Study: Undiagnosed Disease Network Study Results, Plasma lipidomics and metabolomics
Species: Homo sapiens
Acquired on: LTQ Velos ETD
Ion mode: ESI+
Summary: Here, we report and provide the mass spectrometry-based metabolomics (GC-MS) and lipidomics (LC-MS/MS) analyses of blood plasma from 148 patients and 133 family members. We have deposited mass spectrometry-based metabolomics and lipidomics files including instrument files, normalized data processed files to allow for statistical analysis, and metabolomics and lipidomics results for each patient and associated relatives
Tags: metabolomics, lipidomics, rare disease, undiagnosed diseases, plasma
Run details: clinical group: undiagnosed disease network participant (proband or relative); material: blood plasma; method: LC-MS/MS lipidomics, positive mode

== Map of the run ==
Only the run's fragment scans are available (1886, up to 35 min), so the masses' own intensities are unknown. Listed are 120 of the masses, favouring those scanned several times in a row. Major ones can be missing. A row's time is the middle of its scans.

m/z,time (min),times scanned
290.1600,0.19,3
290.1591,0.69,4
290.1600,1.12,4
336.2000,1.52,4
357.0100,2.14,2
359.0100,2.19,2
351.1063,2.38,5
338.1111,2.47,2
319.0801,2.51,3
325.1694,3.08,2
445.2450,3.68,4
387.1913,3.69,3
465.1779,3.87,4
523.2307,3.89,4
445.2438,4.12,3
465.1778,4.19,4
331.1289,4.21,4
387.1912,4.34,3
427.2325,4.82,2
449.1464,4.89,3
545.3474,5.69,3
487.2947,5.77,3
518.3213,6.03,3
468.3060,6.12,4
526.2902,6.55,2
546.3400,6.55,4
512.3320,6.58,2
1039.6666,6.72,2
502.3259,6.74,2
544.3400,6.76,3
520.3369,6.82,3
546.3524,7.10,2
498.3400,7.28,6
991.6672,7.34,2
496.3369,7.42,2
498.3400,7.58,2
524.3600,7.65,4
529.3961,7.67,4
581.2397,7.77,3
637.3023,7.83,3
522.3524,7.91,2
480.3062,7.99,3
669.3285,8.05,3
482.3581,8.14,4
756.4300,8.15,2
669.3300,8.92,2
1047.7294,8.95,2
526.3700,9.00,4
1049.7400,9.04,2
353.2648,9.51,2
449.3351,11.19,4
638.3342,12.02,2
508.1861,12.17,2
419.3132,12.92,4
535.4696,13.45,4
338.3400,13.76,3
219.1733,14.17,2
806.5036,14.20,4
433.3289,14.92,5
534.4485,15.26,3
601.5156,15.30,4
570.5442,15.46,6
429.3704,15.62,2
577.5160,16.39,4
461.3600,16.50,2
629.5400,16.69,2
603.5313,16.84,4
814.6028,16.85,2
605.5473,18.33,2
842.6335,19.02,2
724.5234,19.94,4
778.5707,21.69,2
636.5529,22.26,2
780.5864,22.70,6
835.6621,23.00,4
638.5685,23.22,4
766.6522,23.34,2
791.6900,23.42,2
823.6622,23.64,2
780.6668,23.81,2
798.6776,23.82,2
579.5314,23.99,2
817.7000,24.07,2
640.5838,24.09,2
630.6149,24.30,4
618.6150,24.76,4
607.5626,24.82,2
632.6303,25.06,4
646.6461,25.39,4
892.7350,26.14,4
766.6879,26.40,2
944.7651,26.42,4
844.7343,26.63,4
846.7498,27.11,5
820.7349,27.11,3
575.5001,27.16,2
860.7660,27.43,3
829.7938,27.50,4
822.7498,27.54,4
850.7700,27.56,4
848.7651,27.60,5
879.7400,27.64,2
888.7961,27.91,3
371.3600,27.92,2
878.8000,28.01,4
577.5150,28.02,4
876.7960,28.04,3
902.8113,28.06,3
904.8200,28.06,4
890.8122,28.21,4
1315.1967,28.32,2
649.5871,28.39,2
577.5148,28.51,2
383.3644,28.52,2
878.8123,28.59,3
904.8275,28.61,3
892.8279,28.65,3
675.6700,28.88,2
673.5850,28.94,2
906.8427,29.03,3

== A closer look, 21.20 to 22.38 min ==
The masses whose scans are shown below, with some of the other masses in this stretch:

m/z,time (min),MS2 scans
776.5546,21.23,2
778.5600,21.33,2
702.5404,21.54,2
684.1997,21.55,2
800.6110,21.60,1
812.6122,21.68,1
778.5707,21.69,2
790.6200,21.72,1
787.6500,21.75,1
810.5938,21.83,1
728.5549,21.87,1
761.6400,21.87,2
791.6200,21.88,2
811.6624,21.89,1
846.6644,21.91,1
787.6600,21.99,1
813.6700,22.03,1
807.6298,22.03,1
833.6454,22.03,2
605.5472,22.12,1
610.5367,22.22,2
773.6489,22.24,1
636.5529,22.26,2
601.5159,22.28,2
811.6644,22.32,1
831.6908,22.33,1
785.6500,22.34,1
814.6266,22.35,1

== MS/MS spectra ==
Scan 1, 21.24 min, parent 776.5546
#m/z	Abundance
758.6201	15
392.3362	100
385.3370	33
Composition C45H79NO7P+; not identified further. This scan alone may not settle the call.

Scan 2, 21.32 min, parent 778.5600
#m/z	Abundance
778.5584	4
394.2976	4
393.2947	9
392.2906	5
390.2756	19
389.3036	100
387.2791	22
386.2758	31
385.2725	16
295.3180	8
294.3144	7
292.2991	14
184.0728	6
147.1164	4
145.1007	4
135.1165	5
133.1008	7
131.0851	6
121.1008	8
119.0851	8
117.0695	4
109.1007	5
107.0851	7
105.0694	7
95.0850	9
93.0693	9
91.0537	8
Fragments with one fitting formula: 133.1008 C10H13+, 131.0851 C10H11+, 121.1008 C9H13+, 119.0851 C9H11+, 107.0851 C8H11+, 105.0694 C8H9+, 95.0850 C7H11+, 93.0693 C7H9+, 91.0537 C7H7+.

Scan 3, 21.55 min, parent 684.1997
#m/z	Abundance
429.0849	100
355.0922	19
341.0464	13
Reads as siloxane background ion. This scan alone may not settle the call.

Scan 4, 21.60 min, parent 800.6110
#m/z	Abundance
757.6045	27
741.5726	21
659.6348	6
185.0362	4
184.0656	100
Best ion formula, uncertain: C45H87NO8P+. This scan alone may not settle the call.

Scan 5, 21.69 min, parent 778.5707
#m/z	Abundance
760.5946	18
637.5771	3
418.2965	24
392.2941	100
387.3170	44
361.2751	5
Best ion formula, uncertain: C45H81NO7P+. This scan alone may not settle the call.
Peaks: 392.2941 C27H38NO+

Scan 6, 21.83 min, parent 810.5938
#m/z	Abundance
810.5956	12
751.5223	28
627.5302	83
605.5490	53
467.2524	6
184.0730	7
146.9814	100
Composition C44H86NNaO8P+; not identified further. This scan alone may not settle the call.
Peaks: 146.9814 C2H5NaO4P+; 467.2524 C23H41NaO6P+; 605.5490 C39H73O4+; 627.5302 C39H72NaO4+; 751.5223 C41H77NaO8P+; 810.5956 C44H86NNaO8P+ (precursor)

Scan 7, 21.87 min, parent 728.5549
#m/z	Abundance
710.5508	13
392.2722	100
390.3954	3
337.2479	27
Best ion formula, uncertain: C41H79NO7P+. This scan alone may not settle the call.

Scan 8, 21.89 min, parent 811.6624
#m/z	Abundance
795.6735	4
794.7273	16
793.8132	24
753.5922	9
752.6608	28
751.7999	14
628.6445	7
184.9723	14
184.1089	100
[M+H]+ of SM 42:3;O2, C47H91N2O6P. This scan alone may not settle the call.
Peaks: 184.1089 C6H19NO3P+

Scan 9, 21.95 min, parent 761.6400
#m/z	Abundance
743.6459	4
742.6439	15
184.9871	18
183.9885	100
Best ion formula, uncertain: C43H88N2O6P+. What was isolated is the M+2 isotope of that ion.

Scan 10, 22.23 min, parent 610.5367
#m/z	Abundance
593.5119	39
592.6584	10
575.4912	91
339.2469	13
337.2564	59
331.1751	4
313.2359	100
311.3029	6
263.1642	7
Best ion formula, uncertain: C37H72NO5+.

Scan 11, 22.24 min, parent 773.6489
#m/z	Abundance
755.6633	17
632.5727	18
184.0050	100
Best ion formula, uncertain: C44H90N2O6P+. This scan alone may not settle the call.

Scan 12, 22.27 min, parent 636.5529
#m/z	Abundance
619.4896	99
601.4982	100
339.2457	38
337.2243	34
Best ion formula, uncertain: C39H74NO5+. This scan alone may not settle the call. Some main peaks are unassigned, so the spectrum may be mixed.

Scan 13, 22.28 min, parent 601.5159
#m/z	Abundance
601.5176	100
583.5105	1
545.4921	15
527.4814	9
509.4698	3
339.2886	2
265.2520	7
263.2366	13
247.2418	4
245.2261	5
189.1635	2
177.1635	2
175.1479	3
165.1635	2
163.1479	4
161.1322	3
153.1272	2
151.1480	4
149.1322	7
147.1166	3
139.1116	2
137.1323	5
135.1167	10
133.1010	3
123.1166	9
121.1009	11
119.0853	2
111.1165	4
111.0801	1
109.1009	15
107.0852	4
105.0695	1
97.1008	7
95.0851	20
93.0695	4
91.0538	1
Best ion formula, uncertain: C39H69O4+.
Peaks: 91.0538 C7H7+; 93.0695 C7H9+; 95.0851 C7H11+; 97.1008 C7H13+; 105.0695 C8H9+; 107.0852 C8H11+; 109.1009 C8H13+; 111.0801 C7H11O+; 111.1165 C8H15+; 119.0853 C9H11+; 121.1009 C9H13+; 123.1166 C9H15+; 133.1010 C10H13+; 135.1167 C10H15+; 137.1323 C10H17+; 139.1116 C9H15O+; 147.1166 C11H15+; 149.1322 C11H17+; 151.1480 C11H19+; 153.1272 C10H17O+; 161.1322 C12H17+; 163.1479 C12H19+; 165.1635 C12H21+; 175.1479 C13H19+; 177.1635 C13H21+; 189.1635 C14H21+; 245.2261 C18H29+; 247.2418 C18H31+; 263.2366 C18H31O+; 265.2520 C18H33O+; 339.2886 C21H39O3+; 509.4698 C36H61O+; 527.4814 C36H63O2+; 545.4921 C36H65O3+; 601.5176 C39H69O4+ (precursor)

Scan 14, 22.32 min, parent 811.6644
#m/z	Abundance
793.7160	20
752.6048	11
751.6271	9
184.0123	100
Likely formula C47H91N2O6P ([M+H]+, ion C47H92N2O6P+). Likely class: Sphingolipids. This scan alone may not settle the call.
Peaks: 752.6048 C45H85O6P+•

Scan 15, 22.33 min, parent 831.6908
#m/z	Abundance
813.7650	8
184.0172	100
Best ion formula, uncertain: C47H96N2O7P+. This scan alone may not settle the call.

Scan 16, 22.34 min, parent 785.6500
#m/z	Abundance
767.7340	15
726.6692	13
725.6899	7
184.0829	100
A weak lead: SM 40:2;O2, C45H89N2O6P, [M+H]+. This scan alone may not settle the call.
Peaks: 184.0829 C8H12N2O3+•

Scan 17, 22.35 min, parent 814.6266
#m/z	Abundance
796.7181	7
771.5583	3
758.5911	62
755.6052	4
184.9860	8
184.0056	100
Best ion formula, uncertain: C46H89NO8P+. This scan alone may not settle the call.

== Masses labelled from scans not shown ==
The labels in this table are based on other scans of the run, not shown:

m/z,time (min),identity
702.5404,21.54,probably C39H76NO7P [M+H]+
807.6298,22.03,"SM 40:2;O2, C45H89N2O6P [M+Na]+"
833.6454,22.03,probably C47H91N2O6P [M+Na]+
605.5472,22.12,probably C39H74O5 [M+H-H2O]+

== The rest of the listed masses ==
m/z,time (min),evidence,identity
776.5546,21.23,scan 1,probably C45H79NO7P+
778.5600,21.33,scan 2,unknown
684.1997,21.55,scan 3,probably a siloxane background ion
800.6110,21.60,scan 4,tentatively C45H87NO8P+
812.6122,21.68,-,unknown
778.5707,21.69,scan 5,tentatively C45H81NO7P+
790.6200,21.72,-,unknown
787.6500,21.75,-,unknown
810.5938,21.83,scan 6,probably C44H86NNaO8P+
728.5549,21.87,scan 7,tentatively C41H79NO7P+
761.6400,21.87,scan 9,perhaps an isotope peak of C43H88N2O6P+
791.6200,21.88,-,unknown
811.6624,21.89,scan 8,"likely SM 42:3;O2, C47H91N2O6P [M+H]+"
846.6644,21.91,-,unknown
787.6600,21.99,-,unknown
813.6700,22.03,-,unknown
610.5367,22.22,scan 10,tentatively C37H72NO5+
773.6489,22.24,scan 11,tentatively C44H90N2O6P+
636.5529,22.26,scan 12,tentatively C39H74NO5+ (the spectrum may be mixed)
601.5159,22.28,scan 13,tentatively C39H69O4+
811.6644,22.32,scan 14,probably C47H91N2O6P [M+H]+
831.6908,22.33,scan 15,tentatively C47H96N2O7P+
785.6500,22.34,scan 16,"tentatively SM 40:2;O2, C45H89N2O6P [M+H]+"
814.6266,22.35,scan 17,tentatively C46H89NO8P+